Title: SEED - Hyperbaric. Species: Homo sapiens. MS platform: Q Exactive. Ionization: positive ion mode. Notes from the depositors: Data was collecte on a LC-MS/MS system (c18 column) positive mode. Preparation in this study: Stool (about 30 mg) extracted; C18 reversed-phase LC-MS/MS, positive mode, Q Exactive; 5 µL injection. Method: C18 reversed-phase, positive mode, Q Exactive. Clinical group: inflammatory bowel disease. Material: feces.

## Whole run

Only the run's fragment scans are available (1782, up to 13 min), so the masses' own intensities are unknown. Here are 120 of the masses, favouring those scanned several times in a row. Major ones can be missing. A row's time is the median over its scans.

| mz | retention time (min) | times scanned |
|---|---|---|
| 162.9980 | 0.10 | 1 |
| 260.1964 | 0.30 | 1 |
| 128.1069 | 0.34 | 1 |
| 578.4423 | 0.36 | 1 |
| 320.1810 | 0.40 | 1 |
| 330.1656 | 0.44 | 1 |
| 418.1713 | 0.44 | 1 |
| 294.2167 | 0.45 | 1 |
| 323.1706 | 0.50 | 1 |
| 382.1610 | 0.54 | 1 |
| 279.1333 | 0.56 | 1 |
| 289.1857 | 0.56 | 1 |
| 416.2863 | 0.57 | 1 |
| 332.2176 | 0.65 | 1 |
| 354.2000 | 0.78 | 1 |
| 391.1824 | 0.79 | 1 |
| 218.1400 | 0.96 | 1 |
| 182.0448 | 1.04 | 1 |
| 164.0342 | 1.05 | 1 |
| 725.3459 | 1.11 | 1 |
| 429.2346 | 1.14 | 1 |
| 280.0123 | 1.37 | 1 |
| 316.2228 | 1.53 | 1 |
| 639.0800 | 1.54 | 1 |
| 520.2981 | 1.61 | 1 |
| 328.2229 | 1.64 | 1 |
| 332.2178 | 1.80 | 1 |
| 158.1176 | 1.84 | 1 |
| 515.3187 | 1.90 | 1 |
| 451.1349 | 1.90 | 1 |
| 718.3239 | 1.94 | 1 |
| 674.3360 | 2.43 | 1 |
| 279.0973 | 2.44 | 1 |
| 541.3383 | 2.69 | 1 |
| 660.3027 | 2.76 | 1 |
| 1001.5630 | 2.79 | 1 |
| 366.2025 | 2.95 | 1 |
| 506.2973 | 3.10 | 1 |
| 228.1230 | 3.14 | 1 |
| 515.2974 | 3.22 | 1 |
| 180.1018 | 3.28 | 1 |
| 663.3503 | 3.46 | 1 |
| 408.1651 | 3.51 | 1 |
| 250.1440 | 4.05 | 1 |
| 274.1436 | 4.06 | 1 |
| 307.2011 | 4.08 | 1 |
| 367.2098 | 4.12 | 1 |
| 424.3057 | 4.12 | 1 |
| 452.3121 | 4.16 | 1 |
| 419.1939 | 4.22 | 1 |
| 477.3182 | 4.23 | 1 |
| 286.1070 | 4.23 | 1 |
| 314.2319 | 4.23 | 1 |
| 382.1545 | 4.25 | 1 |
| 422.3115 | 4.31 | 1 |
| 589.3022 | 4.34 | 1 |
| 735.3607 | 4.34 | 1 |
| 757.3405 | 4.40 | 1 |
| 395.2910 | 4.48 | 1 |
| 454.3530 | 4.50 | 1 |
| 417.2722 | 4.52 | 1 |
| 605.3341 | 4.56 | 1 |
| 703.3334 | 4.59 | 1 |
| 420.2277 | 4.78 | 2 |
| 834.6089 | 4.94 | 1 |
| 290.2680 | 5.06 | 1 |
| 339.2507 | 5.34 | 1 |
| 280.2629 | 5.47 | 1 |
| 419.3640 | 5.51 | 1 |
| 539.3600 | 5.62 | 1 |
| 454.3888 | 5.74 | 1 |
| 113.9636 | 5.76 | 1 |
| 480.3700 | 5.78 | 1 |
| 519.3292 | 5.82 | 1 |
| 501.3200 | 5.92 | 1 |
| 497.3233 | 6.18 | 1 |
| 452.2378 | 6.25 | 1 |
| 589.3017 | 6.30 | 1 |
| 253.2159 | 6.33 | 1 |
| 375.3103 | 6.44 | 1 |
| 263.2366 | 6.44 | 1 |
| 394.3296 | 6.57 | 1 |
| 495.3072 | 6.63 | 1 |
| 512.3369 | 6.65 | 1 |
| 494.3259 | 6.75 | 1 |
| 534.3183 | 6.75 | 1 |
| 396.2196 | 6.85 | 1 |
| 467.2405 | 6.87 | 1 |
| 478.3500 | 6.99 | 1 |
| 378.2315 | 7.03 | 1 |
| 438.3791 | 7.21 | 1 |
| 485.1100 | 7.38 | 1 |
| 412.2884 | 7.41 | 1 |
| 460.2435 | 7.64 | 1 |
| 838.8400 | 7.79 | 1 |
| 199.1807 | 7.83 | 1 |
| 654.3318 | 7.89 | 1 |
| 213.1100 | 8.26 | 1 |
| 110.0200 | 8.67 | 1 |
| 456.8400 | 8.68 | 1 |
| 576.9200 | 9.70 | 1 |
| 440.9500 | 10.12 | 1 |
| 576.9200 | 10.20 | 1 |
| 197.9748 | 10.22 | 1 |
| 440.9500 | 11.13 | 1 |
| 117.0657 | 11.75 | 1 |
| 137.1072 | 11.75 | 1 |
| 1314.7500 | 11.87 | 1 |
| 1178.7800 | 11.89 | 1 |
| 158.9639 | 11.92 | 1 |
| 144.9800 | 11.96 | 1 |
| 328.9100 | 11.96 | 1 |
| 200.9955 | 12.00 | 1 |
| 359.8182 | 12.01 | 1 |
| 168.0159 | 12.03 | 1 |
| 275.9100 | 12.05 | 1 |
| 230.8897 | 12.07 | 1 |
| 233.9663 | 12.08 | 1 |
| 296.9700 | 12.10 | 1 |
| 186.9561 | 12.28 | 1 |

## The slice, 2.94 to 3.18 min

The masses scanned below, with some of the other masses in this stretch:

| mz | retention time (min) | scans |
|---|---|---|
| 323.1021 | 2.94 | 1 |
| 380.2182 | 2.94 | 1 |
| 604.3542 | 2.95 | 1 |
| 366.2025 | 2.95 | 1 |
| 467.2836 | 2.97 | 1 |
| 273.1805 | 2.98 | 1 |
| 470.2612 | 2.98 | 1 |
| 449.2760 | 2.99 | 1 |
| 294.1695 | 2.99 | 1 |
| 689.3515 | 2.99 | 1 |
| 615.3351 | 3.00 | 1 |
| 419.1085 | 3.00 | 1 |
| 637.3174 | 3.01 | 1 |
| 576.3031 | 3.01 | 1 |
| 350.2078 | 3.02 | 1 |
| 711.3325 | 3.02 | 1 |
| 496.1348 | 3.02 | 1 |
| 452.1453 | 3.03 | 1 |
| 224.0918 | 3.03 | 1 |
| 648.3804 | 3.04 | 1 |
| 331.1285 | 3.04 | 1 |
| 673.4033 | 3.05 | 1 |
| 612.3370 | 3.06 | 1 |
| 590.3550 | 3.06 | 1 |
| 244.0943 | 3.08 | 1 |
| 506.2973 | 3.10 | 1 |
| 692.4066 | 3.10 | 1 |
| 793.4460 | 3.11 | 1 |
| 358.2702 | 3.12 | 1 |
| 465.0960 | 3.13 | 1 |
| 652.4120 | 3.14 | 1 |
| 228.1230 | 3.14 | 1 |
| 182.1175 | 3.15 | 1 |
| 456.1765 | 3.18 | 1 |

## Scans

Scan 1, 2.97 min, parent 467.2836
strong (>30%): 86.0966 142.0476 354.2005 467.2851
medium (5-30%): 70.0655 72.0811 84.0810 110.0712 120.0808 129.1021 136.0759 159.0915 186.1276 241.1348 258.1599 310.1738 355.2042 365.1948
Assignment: Likely formula C21H40N4O6 ([M+Na]+, ion C21H40N4NaO6+).
Peaks:
- m/z 70.0655 C4H8N+
- m/z 72.0811 C4H10N+
- m/z 84.0810 C5H10N+
- m/z 86.0966 C5H12N+
- m/z 110.0712 C5H8N3+
- m/z 120.0808 C8H10N+
- m/z 129.1021 C6H13N2O+
- m/z 136.0759 C8H10NO+
- m/z 142.0476 C4H9NNaO3+
- m/z 159.0915 C10H11N2+
- m/z 186.1276 C13H16N+
- m/z 241.1348 C15H17N2O+
- m/z 258.1599 C15H23NaO2+•
- m/z 310.1738 C13H25N3NaO4+
- m/z 354.2005 C15H29N3NaO5+
- m/z 467.2851 C21H40N4NaO6+ (precursor)

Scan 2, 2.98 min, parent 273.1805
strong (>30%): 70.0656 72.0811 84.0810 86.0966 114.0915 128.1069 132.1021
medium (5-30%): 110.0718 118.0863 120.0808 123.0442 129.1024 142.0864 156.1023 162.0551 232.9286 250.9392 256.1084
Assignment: Likely formula C13H24N2O4 ([M+H]+, ion C13H25N2O4+). Class: Carboxylic acids and derivatives.
Peaks:
- m/z 70.0656 C4H8N+
- m/z 72.0811 C4H10N+
- m/z 84.0810 C5H10N+
- m/z 86.0966 C5H12N+
- m/z 114.0915 C6H12NO+
- m/z 118.0863 C5H12NO2+
- m/z 120.0808 C8H10N+
- m/z 123.0442 C7H7O2+
- m/z 128.1069 C7H14NO+
- m/z 129.1024 C6H13N2O+
- m/z 132.1021 C6H14NO2+
- m/z 142.0864 C7H12NO2+
- m/z 156.1023 C8H14NO2+

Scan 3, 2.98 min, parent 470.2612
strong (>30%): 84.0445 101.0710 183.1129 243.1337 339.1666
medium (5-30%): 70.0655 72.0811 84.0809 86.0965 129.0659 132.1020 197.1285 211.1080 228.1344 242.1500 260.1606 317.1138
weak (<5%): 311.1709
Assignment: Likely formula C21H35N5O7 ([M+H]+, ion C21H36N5O7+). Class: Polypeptides.
Peaks:
- m/z 70.0655 C4H8N+
- m/z 72.0811 C4H10N+
- m/z 84.0445 C4H6NO+
- m/z 84.0809 C5H10N+
- m/z 86.0965 C5H12N+
- m/z 101.0710 C4H9N2O+
- m/z 129.0659 C5H9N2O2+
- m/z 132.1020 C6H14NO2+
- m/z 183.1129 C9H15N2O2+
- m/z 197.1285 C10H17N2O2+
- m/z 211.1080 C10H15N2O3+
- m/z 228.1344 C10H18N3O3+
- m/z 242.1500 C11H20N3O3+
- m/z 243.1337 C11H19N2O4+
- m/z 260.1606 C11H22N3O4+
- m/z 311.1709 C14H23N4O4+
- m/z 339.1666 C15H23N4O5+

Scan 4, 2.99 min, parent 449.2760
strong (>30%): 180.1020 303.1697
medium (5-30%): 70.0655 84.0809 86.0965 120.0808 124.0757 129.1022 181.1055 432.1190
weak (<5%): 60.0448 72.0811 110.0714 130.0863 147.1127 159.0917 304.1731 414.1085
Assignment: Best ion formula, uncertain: C21H38N4NaO5+. Another ion of the same compound would help confirm this.
Peaks:
- m/z 70.0655 C4H8N+
- m/z 72.0811 C4H10N+
- m/z 84.0809 C5H10N+
- m/z 86.0965 C5H12N+
- m/z 120.0808 C8H10N+
- m/z 124.0757 C7H10NO+
- m/z 129.1022 C6H13N2O+
- m/z 147.1127 C6H15N2O2+
- m/z 180.1020 C10H14NO2+

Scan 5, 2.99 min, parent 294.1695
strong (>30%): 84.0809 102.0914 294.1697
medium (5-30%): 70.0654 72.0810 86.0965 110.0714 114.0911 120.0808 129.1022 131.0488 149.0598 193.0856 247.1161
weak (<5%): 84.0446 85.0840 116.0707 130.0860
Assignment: Ion formula C16H24NO4+; adduct and structure open.
Peaks:
- m/z 70.0654 C4H8N+
- m/z 72.0810 C4H10N+
- m/z 84.0809 C5H10N+
- m/z 86.0965 C5H12N+
- m/z 102.0914 C5H12NO+
- m/z 114.0911 C6H12NO+
- m/z 120.0808 C8H10N+
- m/z 131.0488 C9H7O+
- m/z 149.0598 C9H9O2+
- m/z 193.0856 C11H13O3+
- m/z 294.1697 C16H24NO4+ (precursor)

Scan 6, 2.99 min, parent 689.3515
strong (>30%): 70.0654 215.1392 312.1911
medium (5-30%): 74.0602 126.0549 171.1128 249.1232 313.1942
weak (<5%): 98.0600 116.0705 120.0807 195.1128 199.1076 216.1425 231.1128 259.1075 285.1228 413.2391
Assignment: Likely formula C33H48N6O10 ([M+H]+, ion C33H49N6O10+). Class: Polypeptides.
Peaks:
- m/z 70.0654 C4H8N+
- m/z 74.0602 C3H8NO+
- m/z 116.0705 C5H10NO2+
- m/z 120.0807 C8H10N+
- m/z 126.0549 C6H8NO2+
- m/z 171.1128 C8H15N2O2+
- m/z 195.1128 C10H15N2O2+
- m/z 199.1076 C9H15N2O3+
- m/z 215.1392 C10H19N2O3+
- m/z 231.1128 C13H15N2O2+
- m/z 249.1232 C13H17N2O3+
- m/z 312.1911 C15H26N3O4+
Candidates for C33H48N6O10 [M+H]+, with the chance of each:
- CC(C)C(NC(=O)C1CCCN1C(=O)C1CCCN1C(=O)C(NC(=O)C(Cc1ccccc1)NC(=O)C(N)CCC(=O)O)C(C)O)C(=O)O (in silico): 0.21
- not listed: 0.79

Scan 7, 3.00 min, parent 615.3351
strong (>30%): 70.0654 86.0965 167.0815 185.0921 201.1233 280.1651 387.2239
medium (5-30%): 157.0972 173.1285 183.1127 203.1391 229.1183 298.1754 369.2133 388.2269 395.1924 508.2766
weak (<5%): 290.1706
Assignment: Likely formula C27H46N6O10 ([M+H]+, ion C27H47N6O10+). Class: Polypeptides.
Peaks:
- m/z 70.0654 C4H8N+
- m/z 86.0965 C5H12N+
- m/z 157.0972 C7H13N2O2+
- m/z 167.0815 C8H11N2O2+
- m/z 173.1285 C8H17N2O2+
- m/z 183.1127 C9H15N2O2+
- m/z 185.0921 C8H13N2O3+
- m/z 201.1233 C9H17N2O3+
- m/z 203.1391 C9H19N2O3+
- m/z 229.1183 C10H17N2O4+
- m/z 280.1651 C14H22N3O3+
- m/z 290.1706 C12H24N3O5+
- m/z 298.1754 C14H24N3O4+
- m/z 508.2766 C24H38N5O7+

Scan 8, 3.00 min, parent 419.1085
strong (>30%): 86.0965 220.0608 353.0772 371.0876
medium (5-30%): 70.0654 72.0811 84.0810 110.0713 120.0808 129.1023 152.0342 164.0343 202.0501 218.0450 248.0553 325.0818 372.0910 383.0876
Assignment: Ranked ion formulas (unconfirmed): C19H19N2O9+ 0.88. If right, neutral C19H18N2O9, [M+H]+. Assuming C19H19N2O9+: assigned product ions: 383.0876 C19H15N2O7+, 371.0876 C18H15N2O7+, 353.0772 C18H13N2O6+, 325.0818 C17H13N2O5+, 248.0553 C12H10NO5+, 220.0608 C11H10NO4+, 218.0450 C11H8NO4+, 202.0501 C11H8NO3+, 164.0343 C8H6NO3+, 152.0342 C7H6NO3+, 120.0808 C8H10N+, 86.0965 C5H12N+, 84.0810 C5H10N+, 72.0811 C4H10N+, 70.0654 C4H8N+. Neutral losses: 2 H2O to 383.0876.

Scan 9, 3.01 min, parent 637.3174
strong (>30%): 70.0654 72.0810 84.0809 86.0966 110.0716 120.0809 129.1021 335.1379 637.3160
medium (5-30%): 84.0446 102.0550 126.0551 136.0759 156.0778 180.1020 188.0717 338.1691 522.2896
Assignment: Appears at about the same time as scan 7, and the two masses fit one molecule, C27H46N6O10, as [M+H]+ there and [M+Na]+ here. That would make the ion C27H46N6NaO10+.
Peaks:
- m/z 70.0654 C4H8N+
- m/z 72.0810 C4H10N+
- m/z 84.0446 C4H6NO+
- m/z 84.0809 C5H10N+
- m/z 86.0966 C5H12N+
- m/z 102.0550 C4H8NO2+
- m/z 110.0716 C5H8N3+
- m/z 120.0809 C8H10N+
- m/z 126.0551 C6H8NO2+
- m/z 129.1021 C6H13N2O+
- m/z 136.0759 C8H10NO+
- m/z 180.1020 C10H14NO2+
- m/z 338.1691 C14H25N3NaO5+
- m/z 522.2896 C23H41N5NaO7+
- m/z 637.3160 C27H46N6NaO10+ (precursor)

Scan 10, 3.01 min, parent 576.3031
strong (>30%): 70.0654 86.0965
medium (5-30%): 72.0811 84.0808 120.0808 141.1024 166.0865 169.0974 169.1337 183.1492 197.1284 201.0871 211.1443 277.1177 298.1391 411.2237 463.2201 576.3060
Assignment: Likely formula C28H41N5O8 ([M+H]+, ion C28H42N5O8+). Class: Polypeptides.
Peaks:
- m/z 70.0654 C4H8N+
- m/z 72.0811 C4H10N+
- m/z 84.0808 C5H10N+
- m/z 86.0965 C5H12N+
- m/z 120.0808 C8H10N+
- m/z 141.1024 C7H13N2O+
- m/z 166.0865 C9H12NO2+
- m/z 169.0974 C8H13N2O2+
- m/z 169.1337 C9H17N2O+
- m/z 183.1492 C10H19N2O+
- m/z 197.1284 C10H17N2O2+
- m/z 201.0871 C8H13N2O4+
- m/z 211.1443 C11H19N2O2+
- m/z 277.1177 C14H17N2O4+
- m/z 298.1391 C13H20N3O5+
- m/z 411.2237 C19H31N4O6+
- m/z 463.2201 C22H31N4O7+
- m/z 576.3060 C28H42N5O8+ (precursor)

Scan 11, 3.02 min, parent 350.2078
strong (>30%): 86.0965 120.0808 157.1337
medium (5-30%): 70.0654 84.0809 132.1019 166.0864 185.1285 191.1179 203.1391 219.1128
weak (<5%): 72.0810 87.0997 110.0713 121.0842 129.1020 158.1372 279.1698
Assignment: Likely formula C18H27N3O4 ([M+H]+, ion C18H28N3O4+). Class: Polypeptides.
Peaks:
- m/z 70.0654 C4H8N+
- m/z 72.0810 C4H10N+
- m/z 84.0809 C5H10N+
- m/z 86.0965 C5H12N+
- m/z 120.0808 C8H10N+
- m/z 132.1019 C6H14NO2+
- m/z 157.1337 C8H17N2O+
- m/z 166.0864 C9H12NO2+
- m/z 185.1285 C9H17N2O2+
- m/z 191.1179 C11H15N2O+
- m/z 203.1391 C9H19N2O3+
- m/z 219.1128 C12H15N2O2+
Candidates for C18H27N3O4 [M+H]+, with the chance of each:
- Ala-Ile-Phe, CCC(C)C(NC(=O)C(C)N)C(=O)NC(Cc1ccccc1)C(=O)O: 0.08
- Leu-Ala-Phe, CC(C)CC(N)C(=O)NC(C)C(=O)NC(Cc1ccccc1)C(=O)O: 0.05
- not listed: 0.87

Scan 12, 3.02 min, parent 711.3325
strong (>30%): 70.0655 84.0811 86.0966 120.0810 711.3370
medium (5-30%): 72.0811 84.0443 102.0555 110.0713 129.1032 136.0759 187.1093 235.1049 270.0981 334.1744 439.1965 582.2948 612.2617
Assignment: Elutes with scan 6, and together they fit one molecule, C33H48N6O10, as [M+H]+ there and [M+Na]+ here. The ion is then C33H48N6NaO10+.
Peaks:
- m/z 70.0655 C4H8N+
- m/z 72.0811 C4H10N+
- m/z 84.0443 C4H6NO+
- m/z 84.0811 C5H10N+
- m/z 86.0966 C5H12N+
- m/z 102.0555 C4H8NO2+
- m/z 110.0713 C5H8N3+
- m/z 120.0810 C8H10N+
- m/z 129.1032 C6H13N2O+
- m/z 136.0759 C8H10NO+
- m/z 187.1093 C11H16NaO+
- m/z 334.1744 C15H25N3NaO4+
- m/z 582.2948 C30H40N5O7+
- m/z 612.2617 C28H39N5NaO9+ (C5H9NO lost)
- m/z 711.3370 C33H48N6NaO10+ (precursor)

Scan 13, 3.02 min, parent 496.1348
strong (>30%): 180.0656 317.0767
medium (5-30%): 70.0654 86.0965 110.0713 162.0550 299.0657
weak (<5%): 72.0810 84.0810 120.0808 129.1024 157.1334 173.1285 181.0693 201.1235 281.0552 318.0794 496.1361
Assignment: Small ions: 110.0713 C5H8N3+, 86.0965 C5H12N+, 70.0654 C4H8N+.

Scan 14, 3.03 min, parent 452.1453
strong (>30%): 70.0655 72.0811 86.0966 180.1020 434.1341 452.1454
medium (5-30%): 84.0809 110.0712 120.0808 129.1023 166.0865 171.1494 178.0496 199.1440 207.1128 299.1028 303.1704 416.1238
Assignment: Ranked ion formulas (unconfirmed): C23H22N3O7+ 0.78. If right, neutral C23H21N3O7, [M+H]+. Assuming C23H22N3O7+: assigned product ions: 434.1341 C23H20N3O6+, 416.1238 C23H18N3O5+, 299.1028 C16H15N2O4+, 207.1128 C11H15N2O2+, 180.1020 C10H14NO2+, 178.0496 C9H8NO3+, 166.0865 C9H12NO2+, 129.1023 C6H13N2O+, 120.0808 C8H10N+, 110.0712 C5H8N3+, 86.0966 C5H12N+, 84.0809 C5H10N+, 72.0811 C4H10N+, 70.0655 C4H8N+. Neutral losses: H2O to 434.1341, 2 H2O to 416.1238.

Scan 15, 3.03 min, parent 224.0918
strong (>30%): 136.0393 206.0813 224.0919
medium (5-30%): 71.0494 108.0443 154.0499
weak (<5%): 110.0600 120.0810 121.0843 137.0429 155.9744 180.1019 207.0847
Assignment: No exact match. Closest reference: N-Acetyl Mesalazine, CC(=O)Nc1ccc(O)c(C(=O)O)c1 ([M+H]+ 196.0604), shifted by +28.0313 (+C2H4). Formula C11H13NO4, [M+H]+.
Peaks:
- m/z 108.0443 C6H6NO+
- m/z 136.0393 C7H6NO2+ (C4H8O2 lost)
- m/z 154.0499 C7H8NO3+ (C4H6O lost)
- m/z 180.1019 C10H14NO2+ (CO2 lost)
- m/z 206.0813 C11H12NO3+ (H2O lost)
- m/z 224.0919 C11H14NO4+ (precursor)

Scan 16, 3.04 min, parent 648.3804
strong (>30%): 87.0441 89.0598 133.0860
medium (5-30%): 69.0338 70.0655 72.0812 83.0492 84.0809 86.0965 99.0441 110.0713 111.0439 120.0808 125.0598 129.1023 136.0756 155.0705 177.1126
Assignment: Best ion formula, uncertain: C28H58NO15+.
Peaks:
- m/z 69.0338 C4H5O+
- m/z 83.0492 C5H7O+
- m/z 87.0441 C4H7O2+
- m/z 89.0598 C4H9O2+
- m/z 99.0441 C5H7O2+
- m/z 111.0439 C6H7O2+
- m/z 125.0598 C7H9O2+
- m/z 133.0860 C6H13O3+
- m/z 155.0705 C8H11O3+
- m/z 177.1126 C8H17O4+

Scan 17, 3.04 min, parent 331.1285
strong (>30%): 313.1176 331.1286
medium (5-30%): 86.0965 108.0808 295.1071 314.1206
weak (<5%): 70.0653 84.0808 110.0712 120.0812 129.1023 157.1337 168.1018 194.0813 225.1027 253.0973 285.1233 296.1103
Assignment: Likely formula C17H18N2O5 ([M+H]+, ion C17H19N2O5+).
Peaks:
- m/z 86.0965 C5H12N+
- m/z 108.0808 C7H10N+
- m/z 168.1018 C9H14NO2+
- m/z 295.1071 C17H15N2O3+ (2 H2O lost)
- m/z 313.1176 C17H17N2O4+ (H2O lost)
- m/z 331.1286 C17H19N2O5+ (precursor)

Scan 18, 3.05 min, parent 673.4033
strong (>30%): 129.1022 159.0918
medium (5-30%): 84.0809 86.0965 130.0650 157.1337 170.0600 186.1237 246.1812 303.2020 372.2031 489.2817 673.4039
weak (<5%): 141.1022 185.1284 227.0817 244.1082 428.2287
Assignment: Likely formula C33H52N8O7 ([M+H]+, ion C33H53N8O7+). Class: Polypeptides.
Peaks:
- m/z 84.0809 C5H10N+
- m/z 86.0965 C5H12N+
- m/z 129.1022 C6H13N2O+
- m/z 130.0650 C9H8N+
- m/z 141.1022 C7H13N2O+
- m/z 157.1337 C8H17N2O+
- m/z 159.0918 C10H11N2+
- m/z 170.0600 C11H8NO+
- m/z 185.1284 C9H17N2O2+
- m/z 186.1237 C8H16N3O2+
- m/z 227.0817 C13H11N2O2+
- m/z 244.1082 C13H14N3O2+
- m/z 246.1812 C11H24N3O3+
- m/z 303.2020 C13H27N4O4+
- m/z 428.2287 C22H30N5O4+
- m/z 489.2817 C24H37N6O5+
- m/z 673.4039 C33H53N8O7+ (precursor)

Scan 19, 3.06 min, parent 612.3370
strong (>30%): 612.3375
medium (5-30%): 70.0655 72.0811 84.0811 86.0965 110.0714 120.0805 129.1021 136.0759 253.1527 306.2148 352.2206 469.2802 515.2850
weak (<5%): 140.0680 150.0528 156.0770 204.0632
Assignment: Tentatively CC(C)CC(N)C(=O)NC(C(=O)NC(C(=O)NC(Cc1ccc(O)cc1)C(=O)N1CCCC1C(=O)O)C(C)C)C(C)C or a related isomer (C30H47N5O7, [M+Na]+). Another ion of the same compound would help confirm this.
Peaks:
- m/z 70.0655 C4H8N+
- m/z 72.0811 C4H10N+
- m/z 84.0811 C5H10N+
- m/z 86.0965 C5H12N+
- m/z 110.0714 C5H8N3+
- m/z 120.0805 C8H10N+
- m/z 129.1021 C6H13N2O+
- m/z 136.0759 C8H10NO+
- m/z 140.0680 C5H11NNaO2+
- m/z 150.0528 C6H9NNaO2+
- m/z 156.0770 C6H10N3O2+
- m/z 204.0632 C9H11NNaO3+
- m/z 253.1527 C11H22N2NaO3+
- m/z 612.3375 C30H47N5NaO7+ (precursor)

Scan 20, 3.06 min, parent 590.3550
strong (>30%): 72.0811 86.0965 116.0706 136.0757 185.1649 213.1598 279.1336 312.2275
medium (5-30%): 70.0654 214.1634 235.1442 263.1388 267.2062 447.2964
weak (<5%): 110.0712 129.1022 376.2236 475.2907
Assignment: Comes out with scan 19, and the two masses fit one molecule, C30H47N5O7, as [M+Na]+ there and [M+H]+ here. Tentatively CC(C)CC(N)C(=O)NC(C(=O)NC(C(=O)NC(Cc1ccc(O)cc1)C(=O)N1CCCC1C(=O)O)C(C)C)C(C)C or a related isomer (C30H47N5O7, [M+H]+).
Peaks:
- m/z 70.0654 C4H8N+
- m/z 72.0811 C4H10N+
- m/z 86.0965 C5H12N+
- m/z 116.0706 C5H10NO2+
- m/z 129.1022 C6H13N2O+
- m/z 136.0757 C8H10NO+
- m/z 185.1649 C10H21N2O+
- m/z 213.1598 C11H21N2O2+
- m/z 235.1442 C13H19N2O2+
- m/z 263.1388 C14H19N2O3+
- m/z 267.2062 C15H27N2O2+
- m/z 279.1336 C14H19N2O4+
- m/z 312.2275 C16H30N3O3+
- m/z 376.2236 C20H30N3O4+
- m/z 447.2964 C24H39N4O4+
Candidates for C30H47N5O7 [M+H]+, with the chance of each:
- CC(C)CC(N)C(=O)NC(C(=O)NC(C(=O)NC(Cc1ccc(O)cc1)C(=O)N1CCCC1C(=O)O)C(C)C)C(C)C: 0.40
- CC(C)CC(NC(=O)C(N)C(C)C)C(=O)NC(C(=O)NC(Cc1ccc(O)cc1)C(=O)N1CCCC1C(=O)O)C(C)C (in silico): 0.03
- not listed: 0.57

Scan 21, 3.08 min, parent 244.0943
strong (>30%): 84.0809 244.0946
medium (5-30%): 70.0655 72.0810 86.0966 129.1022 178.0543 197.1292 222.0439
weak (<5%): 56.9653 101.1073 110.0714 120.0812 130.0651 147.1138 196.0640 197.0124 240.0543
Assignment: Best ion formula, uncertain: C12H15NNaO3+.
Peaks:
- m/z 70.0655 C4H8N+
- m/z 72.0810 C4H10N+
- m/z 84.0809 C5H10N+
- m/z 86.0966 C5H12N+
- m/z 120.0812 C8H10N+
- m/z 130.0651 C9H8N+
- m/z 244.0946 C12H15NNaO3+ (precursor)

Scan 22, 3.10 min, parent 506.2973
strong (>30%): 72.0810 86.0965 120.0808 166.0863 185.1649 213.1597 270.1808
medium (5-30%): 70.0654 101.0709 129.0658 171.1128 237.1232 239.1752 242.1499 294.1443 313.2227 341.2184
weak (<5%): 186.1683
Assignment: Likely formula C25H39N5O6 ([M+H]+, ion C25H40N5O6+). Class: Polypeptides.
Peaks:
- m/z 70.0654 C4H8N+
- m/z 72.0810 C4H10N+
- m/z 86.0965 C5H12N+
- m/z 101.0709 C4H9N2O+
- m/z 120.0808 C8H10N+
- m/z 129.0658 C5H9N2O2+
- m/z 166.0863 C9H12NO2+
- m/z 171.1128 C8H15N2O2+
- m/z 185.1649 C10H21N2O+
- m/z 213.1597 C11H21N2O2+
- m/z 237.1232 C12H17N2O3+
- m/z 239.1752 C13H23N2O2+
- m/z 242.1499 C11H20N3O3+
- m/z 270.1808 C13H24N3O3+
- m/z 294.1443 C14H20N3O4+
- m/z 313.2227 C15H29N4O3+
- m/z 341.2184 C16H29N4O4+

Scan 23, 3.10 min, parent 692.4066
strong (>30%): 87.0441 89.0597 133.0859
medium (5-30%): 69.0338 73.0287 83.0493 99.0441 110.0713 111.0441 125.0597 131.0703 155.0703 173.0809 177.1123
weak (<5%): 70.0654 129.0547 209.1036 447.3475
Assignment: Likely formula C30H58O16 ([M+NH4]+, ion C30H62NO16+).
Peaks:
- m/z 69.0338 C4H5O+
- m/z 73.0287 C3H5O2+
- m/z 83.0493 C5H7O+
- m/z 87.0441 C4H7O2+
- m/z 89.0597 C4H9O2+
- m/z 99.0441 C5H7O2+
- m/z 111.0441 C6H7O2+
- m/z 125.0597 C7H9O2+
- m/z 131.0703 C6H11O3+
- m/z 133.0859 C6H13O3+
- m/z 155.0703 C8H11O3+
- m/z 173.0809 C8H13O4+
- m/z 177.1123 C8H17O4+
- m/z 447.3475 C28H47O4+

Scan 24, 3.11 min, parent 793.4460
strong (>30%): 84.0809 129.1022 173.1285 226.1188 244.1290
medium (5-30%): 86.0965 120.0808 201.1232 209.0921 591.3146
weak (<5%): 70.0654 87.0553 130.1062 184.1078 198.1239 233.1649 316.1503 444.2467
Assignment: Likely formula C37H60N8O11 ([M+H]+, ion C37H61N8O11+).
Peaks:
- m/z 70.0654 C4H8N+
- m/z 84.0809 C5H10N+
- m/z 86.0965 C5H12N+
- m/z 120.0808 C8H10N+
- m/z 129.1022 C6H13N2O+
- m/z 173.1285 C8H17N2O2+
- m/z 201.1232 C9H17N2O3+
- m/z 209.0921 C10H13N2O3+
- m/z 226.1188 C10H16N3O3+
- m/z 233.1649 C14H21N2O+
- m/z 244.1290 C10H18N3O4+

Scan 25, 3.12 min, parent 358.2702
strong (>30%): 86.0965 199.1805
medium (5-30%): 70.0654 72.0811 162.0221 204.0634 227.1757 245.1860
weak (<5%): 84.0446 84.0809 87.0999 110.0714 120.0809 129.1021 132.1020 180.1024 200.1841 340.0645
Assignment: Likely formula C18H35N3O4 ([M+H]+, ion C18H36N3O4+).
Peaks:
- m/z 70.0654 C4H8N+
- m/z 72.0811 C4H10N+
- m/z 84.0809 C5H10N+
- m/z 86.0965 C5H12N+
- m/z 199.1805 C11H23N2O+
- m/z 227.1757 C12H23N2O2+
- m/z 245.1860 C12H25N2O3+
Candidates for C18H35N3O4 [M+H]+, with the chance of each:
- Leu-leu-leu, CC(C)CC(N)C(=O)NC(CC(C)C)C(=O)NC(CC(C)C)C(=O)O: 0.15
- Ile-Ile-Ile, CCC(C)C(N)C(=O)NC(C(=O)NC(C(=O)O)C(C)CC)C(C)CC: 0.04
- not listed: 0.81

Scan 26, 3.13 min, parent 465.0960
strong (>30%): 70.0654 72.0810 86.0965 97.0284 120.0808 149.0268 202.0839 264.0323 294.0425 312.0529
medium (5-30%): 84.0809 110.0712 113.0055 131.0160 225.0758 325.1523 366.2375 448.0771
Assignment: Ranked ion formulas (unconfirmed): C20H21N2O9S+ 0.37. Small ions: 120.0808 C8H10N+, 110.0712 C5H8N3+, 97.0284 C5H5O2+, 86.0965 C5H12N+, 84.0809 C5H10N+, 72.0810 C4H10N+, 70.0654 C4H8N+.

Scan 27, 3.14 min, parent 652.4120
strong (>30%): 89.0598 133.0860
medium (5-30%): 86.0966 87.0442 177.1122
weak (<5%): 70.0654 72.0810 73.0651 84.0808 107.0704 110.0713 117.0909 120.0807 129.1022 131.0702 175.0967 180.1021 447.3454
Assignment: Best ion formula, uncertain: C28H62NO15+. Class: Organooxygen compounds.
Peaks:
- m/z 87.0442 C4H7O2+
- m/z 89.0598 C4H9O2+
- m/z 133.0860 C6H13O3+
- m/z 177.1122 C8H17O4+

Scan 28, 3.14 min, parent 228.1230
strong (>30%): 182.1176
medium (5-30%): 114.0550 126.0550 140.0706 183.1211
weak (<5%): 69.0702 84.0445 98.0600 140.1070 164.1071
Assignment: Likely formula C11H17NO4 ([M+H]+, ion C11H18NO4+). Class: Carboxylic acids and derivatives.
Peaks:
- m/z 114.0550 C5H8NO2+
- m/z 126.0550 C6H8NO2+
- m/z 140.0706 C7H10NO2+ (C4H8O2 lost)
- m/z 182.1176 C10H16NO2+ (CH2O2 lost)
Candidates for C11H17NO4 [M+H]+, with the chance of each:
- 2-(2,6-dioxopiperidin-1-yl)-4-methylpentanoic acid, CC(C)CC(C(=O)O)N1C(=O)CCCC1=O: 0.15
- 2-(2,6-dioxopiperidin-1-yl)-3-methylpentanoic acid, CCC(C)C(C(=O)O)N1C(=O)CCCC1=O: 0.14
- 2-(2,6-dioxopiperidin-1-yl)hexanoic acid, CCCCC(C(=O)O)N1C(=O)CCCC1=O: 0.08
- not listed: 0.63

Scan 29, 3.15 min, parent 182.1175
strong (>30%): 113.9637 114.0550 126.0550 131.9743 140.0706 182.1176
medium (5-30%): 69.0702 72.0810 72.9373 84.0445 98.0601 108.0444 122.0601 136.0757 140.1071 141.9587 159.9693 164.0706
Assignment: Likely formula C10H15NO2 ([M+H]+, ion C10H16NO2+).
Peaks:
- m/z 69.0702 C5H9+
- m/z 72.0810 C4H10N+
- m/z 84.0445 C4H6NO+ (C6H10O lost)
- m/z 98.0601 C5H8NO+ (C5H8O lost)
- m/z 108.0444 C6H6NO+ (C4H10O lost)
- m/z 114.0550 C5H8NO2+ (C5H8 lost)
- m/z 122.0601 C7H8NO+ (C3H8O lost)
- m/z 126.0550 C6H8NO2+ (C4H8 lost)
- m/z 136.0757 C8H10NO+ (C2H6O lost)
- m/z 140.0706 C7H10NO2+ (C3H6 lost)
- m/z 140.1071 C8H14NO+ (C2H2O lost)
- m/z 182.1176 C10H16NO2+ (precursor)

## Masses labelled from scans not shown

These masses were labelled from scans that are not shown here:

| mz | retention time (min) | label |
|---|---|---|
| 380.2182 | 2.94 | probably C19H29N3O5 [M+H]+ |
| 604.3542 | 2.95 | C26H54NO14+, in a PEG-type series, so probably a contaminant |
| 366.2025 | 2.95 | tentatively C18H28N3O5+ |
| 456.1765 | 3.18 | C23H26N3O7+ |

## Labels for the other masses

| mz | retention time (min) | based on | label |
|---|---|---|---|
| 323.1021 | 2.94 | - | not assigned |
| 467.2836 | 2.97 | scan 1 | probably C21H40N4O6 [M+Na]+ |
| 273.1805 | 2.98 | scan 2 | probably C13H24N2O4 [M+H]+ |
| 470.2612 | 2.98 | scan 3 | probably C21H35N5O7 [M+H]+ |
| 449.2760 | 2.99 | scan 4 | tentatively C21H38N4NaO5+ |
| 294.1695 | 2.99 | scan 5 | C16H24NO4+ |
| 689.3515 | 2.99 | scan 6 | probably C33H48N6O10 [M+H]+ |
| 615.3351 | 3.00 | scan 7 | probably C27H46N6O10 [M+H]+ |
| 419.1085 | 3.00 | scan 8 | not assigned |
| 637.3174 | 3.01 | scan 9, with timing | probably [M+Na]+ of the molecule that gives 615.3351 (C27H46N6O10) |
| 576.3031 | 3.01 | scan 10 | probably C28H41N5O8 [M+H]+ |
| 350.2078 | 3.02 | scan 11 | probably C18H27N3O4 [M+H]+ |
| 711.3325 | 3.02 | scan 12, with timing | probably [M+Na]+ of the molecule that gives 689.3515 (C33H48N6O10) |
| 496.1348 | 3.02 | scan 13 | not assigned |
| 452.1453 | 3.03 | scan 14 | not assigned |
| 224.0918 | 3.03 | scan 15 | probably C11H13NO4 [M+H]+ |
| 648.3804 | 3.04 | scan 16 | tentatively C28H58NO15+, in a PEG-type series, so probably a contaminant |
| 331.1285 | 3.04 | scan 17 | probably C17H18N2O5 [M+H]+ |
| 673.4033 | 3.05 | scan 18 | probably C33H52N8O7 [M+H]+ |
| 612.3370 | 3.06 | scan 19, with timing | probably [M+Na]+ of the molecule that gives 590.3550 (C30H47N5O7) |
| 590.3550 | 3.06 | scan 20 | tentatively CC(C)CC(N)C(=O)NC(C(=O)NC(C(=O)NC(Cc1ccc(O)cc1)C(=O)N1CCCC1C(=O)O)C(C)C)C(C)C or an isomer, C30H47N5O7 [M+H]+ |
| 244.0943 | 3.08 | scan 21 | tentatively C12H15NNaO3+ |
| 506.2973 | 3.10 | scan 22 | probably C25H39N5O6 [M+H]+ |
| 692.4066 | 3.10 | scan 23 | probably C30H58O16 [M+NH4]+, in a PEG-type series, so probably a contaminant |
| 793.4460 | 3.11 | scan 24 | probably C37H60N8O11 [M+H]+ |
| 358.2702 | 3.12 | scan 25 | probably C18H35N3O4 [M+H]+ |
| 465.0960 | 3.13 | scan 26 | not assigned |
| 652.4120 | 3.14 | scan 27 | tentatively C28H62NO15+ |
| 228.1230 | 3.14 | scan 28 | probably C11H17NO4 [M+H]+ |
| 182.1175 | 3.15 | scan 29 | probably C10H15NO2 [M+H]+ |

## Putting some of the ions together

- At 2.99 min, 2 masses probably come from one molecule, C33H48N6O10: 689.3515 [M+H]+ and 711.3325 [M+Na]+.
- At 3.00 min, 2 masses probably come from one molecule, C27H46N6O10: 615.3351 [M+H]+ and 637.3174 [M+Na]+.
- At 3.06 min, 2 masses probably come from one molecule, tentatively CC(C)CC(N)C(=O)NC(C(=O)NC(C(=O)NC(Cc1ccc(O)cc1)C(=O)N1CCCC1C(=O)O)C(C)C)C(C)C or an isomer (C30H47N5O7): 590.3550 [M+H]+ and 612.3370 [M+Na]+.